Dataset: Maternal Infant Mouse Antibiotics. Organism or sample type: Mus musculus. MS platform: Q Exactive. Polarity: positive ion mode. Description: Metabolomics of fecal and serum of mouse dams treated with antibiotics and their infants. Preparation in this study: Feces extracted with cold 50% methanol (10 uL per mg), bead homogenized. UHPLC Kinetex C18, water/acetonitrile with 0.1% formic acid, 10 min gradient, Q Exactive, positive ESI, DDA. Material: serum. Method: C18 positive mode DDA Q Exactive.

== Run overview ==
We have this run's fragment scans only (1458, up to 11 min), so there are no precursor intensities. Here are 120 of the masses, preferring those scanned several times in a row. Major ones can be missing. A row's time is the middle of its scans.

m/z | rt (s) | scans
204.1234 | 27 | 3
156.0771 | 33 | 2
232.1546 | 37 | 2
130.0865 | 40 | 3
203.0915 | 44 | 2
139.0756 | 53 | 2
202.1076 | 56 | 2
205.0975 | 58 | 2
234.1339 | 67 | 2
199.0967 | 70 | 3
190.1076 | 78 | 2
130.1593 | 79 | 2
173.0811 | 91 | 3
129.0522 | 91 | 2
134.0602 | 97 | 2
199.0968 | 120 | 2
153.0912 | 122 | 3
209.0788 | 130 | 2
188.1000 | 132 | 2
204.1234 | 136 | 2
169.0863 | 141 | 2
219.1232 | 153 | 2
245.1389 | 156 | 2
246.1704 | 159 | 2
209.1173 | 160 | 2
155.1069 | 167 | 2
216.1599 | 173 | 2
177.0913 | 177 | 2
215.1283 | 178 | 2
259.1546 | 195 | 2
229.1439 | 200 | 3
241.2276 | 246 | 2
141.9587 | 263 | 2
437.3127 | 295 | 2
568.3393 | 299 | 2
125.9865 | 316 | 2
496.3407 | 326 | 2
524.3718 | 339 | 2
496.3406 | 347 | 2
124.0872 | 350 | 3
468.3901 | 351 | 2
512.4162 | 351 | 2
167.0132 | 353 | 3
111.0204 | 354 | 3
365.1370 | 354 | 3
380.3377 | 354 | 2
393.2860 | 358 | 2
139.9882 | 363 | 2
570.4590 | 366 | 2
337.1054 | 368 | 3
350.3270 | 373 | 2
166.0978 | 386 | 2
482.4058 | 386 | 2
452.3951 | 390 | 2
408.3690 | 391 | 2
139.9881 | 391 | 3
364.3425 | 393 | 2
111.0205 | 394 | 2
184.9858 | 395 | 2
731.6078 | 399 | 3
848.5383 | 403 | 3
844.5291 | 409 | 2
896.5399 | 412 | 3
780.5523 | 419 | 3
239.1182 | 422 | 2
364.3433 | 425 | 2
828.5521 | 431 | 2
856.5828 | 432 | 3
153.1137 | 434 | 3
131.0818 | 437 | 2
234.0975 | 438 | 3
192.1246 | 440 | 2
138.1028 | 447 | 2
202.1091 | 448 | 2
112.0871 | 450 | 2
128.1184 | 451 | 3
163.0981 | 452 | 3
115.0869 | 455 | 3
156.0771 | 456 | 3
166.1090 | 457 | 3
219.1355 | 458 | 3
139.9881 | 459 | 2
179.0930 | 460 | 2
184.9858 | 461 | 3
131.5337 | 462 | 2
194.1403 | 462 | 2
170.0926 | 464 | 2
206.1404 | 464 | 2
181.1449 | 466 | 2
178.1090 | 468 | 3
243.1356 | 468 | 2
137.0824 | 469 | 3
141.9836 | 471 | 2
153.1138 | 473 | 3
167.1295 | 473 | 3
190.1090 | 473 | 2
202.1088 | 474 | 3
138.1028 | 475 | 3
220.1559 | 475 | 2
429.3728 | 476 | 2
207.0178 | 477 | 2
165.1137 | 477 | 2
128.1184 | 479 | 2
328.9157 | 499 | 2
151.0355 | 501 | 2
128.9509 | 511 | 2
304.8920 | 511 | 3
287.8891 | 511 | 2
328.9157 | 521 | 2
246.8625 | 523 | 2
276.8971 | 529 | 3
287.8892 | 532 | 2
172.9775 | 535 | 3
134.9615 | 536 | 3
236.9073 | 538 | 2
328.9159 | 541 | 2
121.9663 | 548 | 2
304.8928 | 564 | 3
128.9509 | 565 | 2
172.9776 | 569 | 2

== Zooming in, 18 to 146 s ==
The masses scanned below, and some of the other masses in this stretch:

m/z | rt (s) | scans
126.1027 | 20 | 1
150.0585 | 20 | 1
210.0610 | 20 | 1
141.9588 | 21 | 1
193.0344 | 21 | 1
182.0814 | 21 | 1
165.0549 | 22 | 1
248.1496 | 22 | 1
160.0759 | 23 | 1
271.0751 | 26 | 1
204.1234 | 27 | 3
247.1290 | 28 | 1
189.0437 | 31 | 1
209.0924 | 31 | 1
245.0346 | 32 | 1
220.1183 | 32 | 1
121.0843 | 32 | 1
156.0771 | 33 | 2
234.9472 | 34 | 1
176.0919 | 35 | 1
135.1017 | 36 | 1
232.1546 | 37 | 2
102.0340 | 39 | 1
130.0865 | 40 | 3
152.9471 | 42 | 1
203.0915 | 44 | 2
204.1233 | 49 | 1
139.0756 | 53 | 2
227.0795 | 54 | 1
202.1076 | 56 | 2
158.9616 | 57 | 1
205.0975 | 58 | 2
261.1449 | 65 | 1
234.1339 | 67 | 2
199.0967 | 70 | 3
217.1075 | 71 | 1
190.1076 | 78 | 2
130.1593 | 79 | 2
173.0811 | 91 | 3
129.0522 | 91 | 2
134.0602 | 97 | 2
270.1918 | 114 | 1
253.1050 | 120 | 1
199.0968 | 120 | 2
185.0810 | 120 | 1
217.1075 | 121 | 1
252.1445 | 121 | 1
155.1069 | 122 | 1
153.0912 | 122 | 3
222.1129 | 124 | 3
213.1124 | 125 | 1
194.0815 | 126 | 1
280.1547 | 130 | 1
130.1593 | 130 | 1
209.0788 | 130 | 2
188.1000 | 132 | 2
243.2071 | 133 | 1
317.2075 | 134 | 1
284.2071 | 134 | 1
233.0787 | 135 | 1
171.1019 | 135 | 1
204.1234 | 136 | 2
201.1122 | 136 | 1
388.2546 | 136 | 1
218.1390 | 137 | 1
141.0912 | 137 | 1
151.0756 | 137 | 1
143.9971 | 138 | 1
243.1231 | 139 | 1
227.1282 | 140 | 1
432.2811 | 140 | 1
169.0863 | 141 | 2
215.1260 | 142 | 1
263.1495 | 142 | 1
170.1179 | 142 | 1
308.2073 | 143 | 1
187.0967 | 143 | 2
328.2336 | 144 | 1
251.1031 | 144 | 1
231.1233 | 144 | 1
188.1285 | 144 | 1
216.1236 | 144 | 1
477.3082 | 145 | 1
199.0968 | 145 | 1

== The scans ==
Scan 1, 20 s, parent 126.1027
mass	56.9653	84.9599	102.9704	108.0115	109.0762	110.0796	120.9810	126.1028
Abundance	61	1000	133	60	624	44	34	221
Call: Losses from the precursor: NH3 to 109.0762. The ion is C6H12N3+. This scan alone may not settle the call. Much of the strong signal is not assigned to this ion.

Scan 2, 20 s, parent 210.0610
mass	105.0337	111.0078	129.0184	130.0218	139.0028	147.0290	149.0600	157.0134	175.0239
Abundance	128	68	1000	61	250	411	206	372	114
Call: Peaks explained: 157.0134 C6H5O5+, 147.0290 C5H7O5+, 129.0184 C5H5O4+. Citric acid, C6H8O7, [M+NH4]+, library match (level 2). SMILES O=C(O)CC(O)(CC(=O)O)C(=O)O. Belongs to Organic acids and derivatives / Carboxylic acids and derivatives.

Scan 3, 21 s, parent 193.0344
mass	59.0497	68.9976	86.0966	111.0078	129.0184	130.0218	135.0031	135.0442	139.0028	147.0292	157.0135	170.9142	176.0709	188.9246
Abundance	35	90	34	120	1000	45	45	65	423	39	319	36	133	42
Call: Comes out with scan 2, and the two masses fit one molecule, C6H8O7, as [M+NH4]+ there and [M+H]+ here. The precursor loses H4O2 (two waters) to 157.0135. Level 3: C6H8O7 | [M+H]+ | Citric acid or isomer | C(C(=O)O)C(O)(CC(=O)O)C(=O)O. Class: Carboxylic acids and derivatives.

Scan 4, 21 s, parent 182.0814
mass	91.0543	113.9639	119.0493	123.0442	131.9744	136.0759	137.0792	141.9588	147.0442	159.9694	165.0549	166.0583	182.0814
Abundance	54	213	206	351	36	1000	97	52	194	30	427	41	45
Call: Assigned product ions: 165.0549 C9H9O3+, 136.0759 C8H10NO+, 123.0442 C7H7O2+, 119.0493 C8H7O+. Putatively Tyrosine (C9H11NO3, [M+H]+): NC(Cc1ccc(O)cc1)C(=O)O. Class: Organic acids and derivatives / Carboxylic acids and derivatives.

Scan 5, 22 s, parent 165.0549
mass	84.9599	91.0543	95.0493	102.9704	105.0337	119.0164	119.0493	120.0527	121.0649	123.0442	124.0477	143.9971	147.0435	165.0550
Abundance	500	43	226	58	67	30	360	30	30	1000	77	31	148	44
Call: Appears at about the same time as scan 4, and the two masses fit one molecule, C9H11NO3, as [M+H]+ there and [M+H-NH3]+ here. That would make the ion C9H9O3+.

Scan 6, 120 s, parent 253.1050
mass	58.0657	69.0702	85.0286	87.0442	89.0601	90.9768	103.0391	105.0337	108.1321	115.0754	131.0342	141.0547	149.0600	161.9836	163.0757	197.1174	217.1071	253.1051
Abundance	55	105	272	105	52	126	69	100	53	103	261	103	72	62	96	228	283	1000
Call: Likely formula C11H18O5 ([M+Na]+, ion C11H18NaO5+). Another ion of the same compound would help confirm this.

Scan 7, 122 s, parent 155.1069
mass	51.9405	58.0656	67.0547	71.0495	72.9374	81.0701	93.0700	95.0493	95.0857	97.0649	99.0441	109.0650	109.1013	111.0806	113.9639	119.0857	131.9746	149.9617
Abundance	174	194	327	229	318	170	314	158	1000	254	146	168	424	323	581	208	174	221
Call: Assigned product ions: 111.0806 C7H11O+, 109.1013 C8H13+, 97.0649 C6H9O+, 95.0857 C7H11+, 93.0700 C7H9+, 67.0547 C5H7+. The ion is C9H15O2+.
Chance of each structure: 5-pentyl-3H-furan-2-one, CCCCCC1=CCC(=O)O1 as [M+H]+ (0.09); 4-oxononanoic acid, CCCCCC(=O)CCC(=O)O as [M+H-H2O]+ (0.06); not listed (0.85)

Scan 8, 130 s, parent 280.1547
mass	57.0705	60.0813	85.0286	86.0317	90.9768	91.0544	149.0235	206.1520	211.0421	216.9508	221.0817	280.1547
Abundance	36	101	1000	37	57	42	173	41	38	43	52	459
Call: Assigned product ions: 221.0817 C12H13O4+, 149.0235 C8H5O3+, 91.0544 C7H7+, 85.0286 C4H5O2+, 60.0813 C3H10N+. The ion is C15H22NO4+. Class: Fatty Acyls.

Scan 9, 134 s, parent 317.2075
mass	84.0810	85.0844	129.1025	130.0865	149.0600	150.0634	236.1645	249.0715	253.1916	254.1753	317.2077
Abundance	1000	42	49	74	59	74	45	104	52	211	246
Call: Peaks explained: 254.1753 C14H24NO3+, 84.0810 C5H10N+. Likely formula C15H28N2O5 ([M+H]+, ion C15H29N2O5+). Class: Carboxylic acids and derivatives.
Chance of each structure for C15H28N2O5 [M+H]+: 9-[[(5S)-5-amino-5-carboxypentyl]amino]-9-oxononanoic acid, NC(CCCCNC(=O)CCCCCCCC(=O)O)C(=O)O (0.34); 9-[[(1S)-5-amino-1-carboxypentyl]amino]-9-oxononanoic acid, NCCCCC(NC(=O)CCCCCCCC(=O)O)C(=O)O (in silico) (0.13); not listed (0.53)

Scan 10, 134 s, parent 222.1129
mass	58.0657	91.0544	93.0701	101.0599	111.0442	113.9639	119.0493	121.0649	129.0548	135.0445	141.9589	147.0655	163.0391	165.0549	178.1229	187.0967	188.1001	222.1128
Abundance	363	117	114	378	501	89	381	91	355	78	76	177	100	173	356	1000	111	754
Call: Losses from the precursor: CO2 to 178.1229, C3H9N to 163.0391, C5H7NO3 to 93.0701. Fragment formulas: 178.1229 C11H16NO+, 129.0548 C6H9O3+, 119.0493 C8H7O+, 111.0442 C6H7O2+, 101.0599 C5H9O2+, 58.0657 C3H8N+. Likely formula C12H16NO3 ([M]+, ion C12H16NO3+).
Chance of each structure for C12H16NO3 [M]+: C[N+](C)(C)CC(=O)c1ccc(C(=O)O)cc1 (in silico) (0.19); not listed (0.81)

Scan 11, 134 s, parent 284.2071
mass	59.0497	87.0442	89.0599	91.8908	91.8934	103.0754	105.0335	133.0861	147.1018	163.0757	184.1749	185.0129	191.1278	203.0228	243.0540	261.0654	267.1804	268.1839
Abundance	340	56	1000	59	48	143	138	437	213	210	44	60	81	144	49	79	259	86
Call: Fragment formulas: 267.1804 C12H27O6+, 147.1018 C7H15O3+, 133.0861 C6H13O3+, 103.0754 C5H11O2+, 89.0599 C4H9O2+, 59.0497 C3H7O+. Likely formula C12H26O6 ([M+NH4]+, ion C12H30NO6+). Class: Organooxygen compounds.
Chance of each structure for C12H26O6 [M+NH4]+: CC(CO)OCC(C)OCCOCCOCCO (in silico) (0.05); CC(O)COC(C)COCCOCCOCCO (in silico) (0.05); COCCOCCOCCOCCOC(C)CO (0.03); not listed (0.87)

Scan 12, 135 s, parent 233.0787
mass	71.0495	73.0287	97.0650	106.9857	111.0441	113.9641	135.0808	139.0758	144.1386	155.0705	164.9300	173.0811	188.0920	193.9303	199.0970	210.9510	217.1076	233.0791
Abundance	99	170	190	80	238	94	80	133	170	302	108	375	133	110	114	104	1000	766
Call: The ion is C11H14NaO4+. Another ion of the same compound would help confirm this.

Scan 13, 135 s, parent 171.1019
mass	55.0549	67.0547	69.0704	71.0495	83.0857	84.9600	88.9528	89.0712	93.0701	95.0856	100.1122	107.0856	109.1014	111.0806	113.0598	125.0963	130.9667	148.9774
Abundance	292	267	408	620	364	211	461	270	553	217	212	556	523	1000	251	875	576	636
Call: Assigned ions: 125.0963 C8H13O+, 111.0806 C7H11O+, 109.1014 C8H13+, 107.0856 C8H11+, 93.0701 C7H9+, 71.0495 C4H7O+. Likely formula C9H14O3 ([M+H]+, ion C9H15O3+).

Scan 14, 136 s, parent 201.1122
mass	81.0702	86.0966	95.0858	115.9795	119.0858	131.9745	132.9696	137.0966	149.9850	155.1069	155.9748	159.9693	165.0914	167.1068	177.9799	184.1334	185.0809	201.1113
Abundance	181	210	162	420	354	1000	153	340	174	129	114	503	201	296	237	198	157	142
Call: Losses from the precursor: 2 H2O to 165.0914, CH2O2 to 155.1069, CH2O2 + H2O to 137.0966. Small ions: 155.1069 C9H15O2+, 137.0966 C9H13O+, 95.0858 C7H11+, 81.0702 C6H9+. No confident formula. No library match.

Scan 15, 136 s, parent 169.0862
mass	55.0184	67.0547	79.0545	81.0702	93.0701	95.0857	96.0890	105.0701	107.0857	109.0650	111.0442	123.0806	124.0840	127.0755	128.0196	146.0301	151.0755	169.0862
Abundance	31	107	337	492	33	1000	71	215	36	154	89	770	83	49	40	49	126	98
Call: Assigned product ions: 123.0806 C8H11O+, 95.0857 C7H11+, 81.0702 C6H9+. The ion is C9H13O3+.

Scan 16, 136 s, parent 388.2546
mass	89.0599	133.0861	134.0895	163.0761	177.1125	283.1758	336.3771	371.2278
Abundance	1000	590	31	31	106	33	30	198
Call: Losses from the precursor: NH3 to 371.2278. Fragments: 371.2278 C16H35O9+, 177.1125 C8H17O4+, 133.0861 C6H13O3+, 89.0599 C4H9O2+. [M+NH4]+ of C16H34O9, probably Octaethylene glycol, OCCOCCOCCOCCOCCOCCOCCOCCO. Class: Organooxygen compounds.
Chance of each structure for C16H34O9 [M+NH4]+: Octaethylene glycol, OCCOCCOCCOCCOCCOCCOCCOCCO (0.89); not listed (0.11)

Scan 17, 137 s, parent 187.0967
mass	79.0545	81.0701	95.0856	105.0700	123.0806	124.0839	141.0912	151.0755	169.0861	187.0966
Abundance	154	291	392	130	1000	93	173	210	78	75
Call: Fragment formulas: 151.0755 C9H11O2+, 123.0806 C8H11O+, 95.0856 C7H11+, 81.0701 C6H9+. The ion is C9H15O4+.

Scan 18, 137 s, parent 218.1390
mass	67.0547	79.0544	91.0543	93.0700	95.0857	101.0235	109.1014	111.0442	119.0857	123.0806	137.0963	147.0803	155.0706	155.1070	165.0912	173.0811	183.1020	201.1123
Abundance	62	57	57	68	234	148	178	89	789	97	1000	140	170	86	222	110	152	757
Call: Fragment formulas: 137.0963 C9H13O+, 119.0857 C9H11+. The ion is C10H20NO4+.

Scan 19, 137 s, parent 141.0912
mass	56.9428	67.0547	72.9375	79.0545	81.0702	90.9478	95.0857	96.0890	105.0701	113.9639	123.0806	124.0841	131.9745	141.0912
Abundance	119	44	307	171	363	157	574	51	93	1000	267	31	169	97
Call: Losses from the precursor: H2O to 123.0806, CH2O2 to 95.0857, C2H4O2 to 81.0702. Peaks explained: 95.0857 C7H11+, 81.0702 C6H9+. The ion is C8H13O2+. Much of the strong signal is not assigned to this ion.

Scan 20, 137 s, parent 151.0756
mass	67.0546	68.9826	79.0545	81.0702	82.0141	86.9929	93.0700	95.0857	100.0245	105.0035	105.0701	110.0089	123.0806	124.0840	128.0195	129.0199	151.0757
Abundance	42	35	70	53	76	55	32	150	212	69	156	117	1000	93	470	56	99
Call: Assigned product ions: 123.0806 C8H11O+, 105.0701 C8H9+, 95.0857 C7H11+, 81.0702 C6H9+, 79.0545 C6H7+, 67.0546 C5H7+. The ion is C9H11O2+.

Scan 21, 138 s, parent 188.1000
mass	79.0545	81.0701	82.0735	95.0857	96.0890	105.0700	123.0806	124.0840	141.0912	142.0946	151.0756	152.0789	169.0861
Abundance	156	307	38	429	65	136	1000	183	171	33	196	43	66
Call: Likely formula C9H14O4 ([M+H]+, ion C9H15O4+). The selected precursor is its M+1 isotope peak.

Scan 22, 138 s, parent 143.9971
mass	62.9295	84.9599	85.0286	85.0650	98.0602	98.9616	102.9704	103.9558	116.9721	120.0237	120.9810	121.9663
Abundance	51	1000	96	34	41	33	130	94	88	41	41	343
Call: Reads as inorganic or metal-containing ion.

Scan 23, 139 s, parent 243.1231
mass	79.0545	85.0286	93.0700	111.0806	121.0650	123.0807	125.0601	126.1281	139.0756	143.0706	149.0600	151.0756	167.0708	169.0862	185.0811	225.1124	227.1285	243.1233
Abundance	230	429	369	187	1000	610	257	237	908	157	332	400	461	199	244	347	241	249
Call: Fragment formulas: 167.0708 C9H11O3+, 139.0756 C8H11O2+, 123.0807 C8H11O+, 121.0650 C8H9O+. Formula only (level 4): C12H18O5, [M+H]+.

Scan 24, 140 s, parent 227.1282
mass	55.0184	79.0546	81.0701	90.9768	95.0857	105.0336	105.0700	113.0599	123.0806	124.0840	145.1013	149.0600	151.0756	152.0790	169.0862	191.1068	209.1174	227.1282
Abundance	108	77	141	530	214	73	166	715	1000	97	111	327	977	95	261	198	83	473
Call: Peaks explained: 151.0756 C9H11O2+, 123.0806 C8H11O+, 113.0599 C6H9O2+. The ion is C12H19O4+.

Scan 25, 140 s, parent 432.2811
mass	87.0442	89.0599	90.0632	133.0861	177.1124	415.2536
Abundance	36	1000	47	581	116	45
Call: Assigned product ions: 415.2536 C18H39O10+, 177.1124 C8H17O4+, 133.0861 C6H13O3+, 89.0599 C4H9O2+. [M+NH4]+ of C18H38O10, probably Nonaethylene glycol, OCCOCCOCCOCCOCCOCCOCCOCCOCCO. Class: Organooxygen compounds.
Chance of each structure for C18H38O10 [M+NH4]+: Nonaethylene glycol, OCCOCCOCCOCCOCCOCCOCCOCCOCCO (0.87); not listed (0.13)

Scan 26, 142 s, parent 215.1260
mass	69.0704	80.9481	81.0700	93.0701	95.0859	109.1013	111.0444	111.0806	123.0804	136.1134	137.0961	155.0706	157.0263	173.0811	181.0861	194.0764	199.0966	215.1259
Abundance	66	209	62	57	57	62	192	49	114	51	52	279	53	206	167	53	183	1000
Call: Small ions: 155.0706 C8H11O3+, 123.0804 C8H11O+, 109.1013 C8H13+, 93.0701 C7H9+, 81.0700 C6H9+. No confident formula. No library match.

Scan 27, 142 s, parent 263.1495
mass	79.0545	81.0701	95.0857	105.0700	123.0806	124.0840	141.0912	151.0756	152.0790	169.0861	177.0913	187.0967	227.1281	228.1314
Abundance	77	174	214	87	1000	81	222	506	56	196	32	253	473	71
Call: Assigned product ions: 227.1281 C12H19O4+, 187.0967 C9H15O4+, 151.0756 C9H11O2+, 123.0806 C8H11O+. Likely formula C12H22O6 ([M+H]+, ion C12H23O6+).

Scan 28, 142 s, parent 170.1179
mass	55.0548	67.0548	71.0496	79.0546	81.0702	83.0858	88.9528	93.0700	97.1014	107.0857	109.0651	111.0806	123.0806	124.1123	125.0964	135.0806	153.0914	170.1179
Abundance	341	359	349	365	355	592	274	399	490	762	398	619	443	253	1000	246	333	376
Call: Assigned product ions: 125.0964 C8H13O+, 107.0857 C8H11+. The ion is C9H16NO2+.

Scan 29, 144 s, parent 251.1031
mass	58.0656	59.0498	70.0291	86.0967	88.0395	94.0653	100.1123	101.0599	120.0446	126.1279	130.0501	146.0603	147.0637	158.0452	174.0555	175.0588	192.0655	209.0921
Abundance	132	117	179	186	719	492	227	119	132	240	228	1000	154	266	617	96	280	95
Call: Fragment formulas: 174.0555 C10H8NO2+, 146.0603 C9H8NO+, 94.0653 C6H8N+, 88.0395 C3H6NO2+. C12H14N2O4, [M+H]+: CC(=O)NC(CC(=O)c1ccccc1N)C(=O)O or an isomer (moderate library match).

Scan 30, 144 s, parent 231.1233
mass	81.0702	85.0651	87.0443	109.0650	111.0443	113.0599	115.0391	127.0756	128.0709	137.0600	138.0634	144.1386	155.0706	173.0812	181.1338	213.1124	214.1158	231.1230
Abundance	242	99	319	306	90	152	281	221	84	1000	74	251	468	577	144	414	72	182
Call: Ion formula probably C11H19O5+.

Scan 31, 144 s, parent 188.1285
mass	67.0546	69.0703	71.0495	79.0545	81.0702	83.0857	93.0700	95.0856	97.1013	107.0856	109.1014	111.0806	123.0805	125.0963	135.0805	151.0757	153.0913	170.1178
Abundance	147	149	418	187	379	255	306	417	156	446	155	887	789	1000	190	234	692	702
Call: Assigned ions: 170.1178 C9H16NO2+, 125.0963 C8H13O+, 123.0805 C8H11O+, 111.0806 C7H11O+. The ion is C9H18NO3+.

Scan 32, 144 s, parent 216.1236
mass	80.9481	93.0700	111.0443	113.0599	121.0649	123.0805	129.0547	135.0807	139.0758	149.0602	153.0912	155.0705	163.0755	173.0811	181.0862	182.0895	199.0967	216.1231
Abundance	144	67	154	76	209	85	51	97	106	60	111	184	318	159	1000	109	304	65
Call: Likely formula C10H14O4 ([M+NH4]+, ion C10H18NO4+).
Chance of each structure for C10H14O4 [M+NH4]+: 3-acetyl-3-(3-oxobutyl)oxolan-2-one, CC(=O)CCC1(C(C)=O)CCOC1=O (0.14); 1-(2-methyl-5-oxooxolan-2-yl)pentane-1,4-dione, CC(=O)CCC(=O)C1(C)CCC(=O)O1 (0.04); CC(=O)CC(O)CC1CC=CC(=O)O1 (in silico) (0.03); not listed (0.79)

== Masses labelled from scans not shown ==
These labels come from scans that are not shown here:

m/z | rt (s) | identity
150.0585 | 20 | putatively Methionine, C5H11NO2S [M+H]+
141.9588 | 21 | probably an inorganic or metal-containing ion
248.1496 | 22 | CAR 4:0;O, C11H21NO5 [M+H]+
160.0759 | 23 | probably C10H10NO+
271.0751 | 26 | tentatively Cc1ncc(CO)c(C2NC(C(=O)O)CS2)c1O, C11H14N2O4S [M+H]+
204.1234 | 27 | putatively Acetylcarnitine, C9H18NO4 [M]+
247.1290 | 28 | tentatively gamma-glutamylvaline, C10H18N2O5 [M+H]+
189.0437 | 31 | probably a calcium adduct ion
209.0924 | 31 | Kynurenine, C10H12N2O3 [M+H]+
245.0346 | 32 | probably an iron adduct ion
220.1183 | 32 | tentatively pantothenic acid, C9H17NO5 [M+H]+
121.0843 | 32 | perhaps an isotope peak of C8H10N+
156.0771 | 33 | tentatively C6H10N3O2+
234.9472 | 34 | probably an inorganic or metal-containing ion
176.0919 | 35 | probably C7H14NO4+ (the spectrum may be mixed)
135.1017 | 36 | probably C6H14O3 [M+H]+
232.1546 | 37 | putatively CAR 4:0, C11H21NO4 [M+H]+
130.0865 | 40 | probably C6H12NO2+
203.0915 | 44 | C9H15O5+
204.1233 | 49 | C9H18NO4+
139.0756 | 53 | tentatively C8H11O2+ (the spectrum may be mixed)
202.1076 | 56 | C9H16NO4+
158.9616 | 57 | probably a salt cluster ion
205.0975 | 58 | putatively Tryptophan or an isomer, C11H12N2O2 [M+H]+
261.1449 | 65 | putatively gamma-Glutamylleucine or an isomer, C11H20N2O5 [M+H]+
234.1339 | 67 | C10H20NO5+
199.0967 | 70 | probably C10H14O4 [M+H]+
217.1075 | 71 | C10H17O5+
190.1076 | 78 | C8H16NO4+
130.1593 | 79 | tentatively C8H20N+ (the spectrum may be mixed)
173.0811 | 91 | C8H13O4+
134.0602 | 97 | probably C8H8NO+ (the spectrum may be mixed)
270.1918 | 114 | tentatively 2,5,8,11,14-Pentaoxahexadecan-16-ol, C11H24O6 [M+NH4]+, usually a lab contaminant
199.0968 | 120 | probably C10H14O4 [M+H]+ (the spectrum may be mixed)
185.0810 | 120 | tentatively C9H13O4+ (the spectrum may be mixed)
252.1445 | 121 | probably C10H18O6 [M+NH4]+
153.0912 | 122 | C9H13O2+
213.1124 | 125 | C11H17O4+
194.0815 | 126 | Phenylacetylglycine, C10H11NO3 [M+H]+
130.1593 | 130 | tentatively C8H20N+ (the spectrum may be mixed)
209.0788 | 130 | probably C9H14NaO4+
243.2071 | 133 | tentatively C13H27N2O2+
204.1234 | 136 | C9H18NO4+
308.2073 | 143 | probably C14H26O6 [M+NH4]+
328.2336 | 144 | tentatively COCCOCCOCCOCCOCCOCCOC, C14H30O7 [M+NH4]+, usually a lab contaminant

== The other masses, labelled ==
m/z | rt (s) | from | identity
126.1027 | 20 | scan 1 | probably C6H12N3+ (the spectrum may be mixed)
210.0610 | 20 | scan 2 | putatively Citric acid, C6H8O7 [M+NH4]+
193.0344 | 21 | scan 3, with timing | probably [M+H]+ of the molecule that gives 210.0610 (putatively Citric acid)
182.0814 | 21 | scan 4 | putatively Tyrosine, C9H11NO3 [M+H]+
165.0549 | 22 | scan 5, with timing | probably [M+H-NH3]+ of the molecule that gives 182.0814 (putatively Tyrosine)
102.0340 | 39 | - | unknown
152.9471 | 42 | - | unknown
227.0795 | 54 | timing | probably [M+Na]+ of the molecule that gives 205.0975 (putatively Tryptophan or an isomer)
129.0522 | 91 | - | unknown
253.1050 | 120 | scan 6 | probably C11H18O5 [M+Na]+
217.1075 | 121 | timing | probably [M+H-H2O]+ of the molecule that gives 252.1445 (C10H18O6)
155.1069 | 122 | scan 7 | C9H15O2+
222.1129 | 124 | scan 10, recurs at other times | probably C12H16NO3 [M]+ (perhaps background, or a peak's tail)
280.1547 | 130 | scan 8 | C15H22NO4+
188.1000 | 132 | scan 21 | perhaps an isotope peak of C9H15O4+
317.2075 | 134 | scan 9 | probably C15H28N2O5 [M+H]+
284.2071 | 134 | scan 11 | probably C12H26O6 [M+NH4]+
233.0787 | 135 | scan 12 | probably C11H14NaO4+
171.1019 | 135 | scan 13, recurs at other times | probably C9H14O3 [M+H]+ (perhaps background, or a peak's tail)
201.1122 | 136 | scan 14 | unknown
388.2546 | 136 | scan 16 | likely Octaethylene glycol, C16H34O9 [M+NH4]+, usually a lab contaminant
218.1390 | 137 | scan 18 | C10H20NO4+
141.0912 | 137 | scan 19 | probably C8H13O2+ (the spectrum may be mixed)
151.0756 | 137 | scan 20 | C9H11O2+
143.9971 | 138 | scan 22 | probably an inorganic or metal-containing ion
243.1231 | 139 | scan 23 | probably C12H18O5 [M+H]+
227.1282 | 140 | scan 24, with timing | probably [M+H-2H2O]+ of the molecule that gives 263.1495 (C12H22O6)
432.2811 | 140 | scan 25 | likely Nonaethylene glycol, C18H38O10 [M+NH4]+, usually a lab contaminant
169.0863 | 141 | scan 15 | C9H13O3+
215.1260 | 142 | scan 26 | unknown
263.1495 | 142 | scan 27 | probably C12H22O6 [M+H]+
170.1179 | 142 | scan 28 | C9H16NO2+
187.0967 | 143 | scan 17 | C9H15O4+
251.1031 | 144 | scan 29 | tentatively CC(=O)NC(CC(=O)c1ccccc1N)C(=O)O or an isomer, C12H14N2O4 [M+H]+
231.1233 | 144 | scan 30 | tentatively C11H19O5+
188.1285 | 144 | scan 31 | C9H18NO3+
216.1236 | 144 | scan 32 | probably C10H14O4 [M+NH4]+
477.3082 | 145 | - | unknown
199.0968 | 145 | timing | probably [M+H]+ of the molecule that gives 216.1236 (C10H14O4)

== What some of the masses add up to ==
- At 20 s, 2 masses probably come from one molecule, putatively Citric acid (C6H8O7): 210.0610 [M+NH4]+ and 193.0344 [M+H]+.
- At 21 s, 2 masses probably come from one molecule, putatively Tyrosine (C9H11NO3): 182.0814 [M+H]+ and 165.0549 [M+H-NH3]+.
- At 58 s, 2 masses probably come from one molecule, putatively Tryptophan or an isomer (C11H12N2O2): 205.0975 [M+H]+ and 227.0795 [M+Na]+.
- At 121 s, 2 masses probably come from one molecule, C10H18O6: 252.1445 [M+NH4]+ and 217.1075 [M+H-H2O]+.
- At 142 s, 2 masses probably come from one molecule, C12H22O6: 263.1495 [M+H]+ and 227.1282 [M+H-2H2O]+.
- At 144 s, 2 masses probably come from one molecule, C10H14O4: 216.1236 [M+NH4]+ and 199.0968 [M+H]+.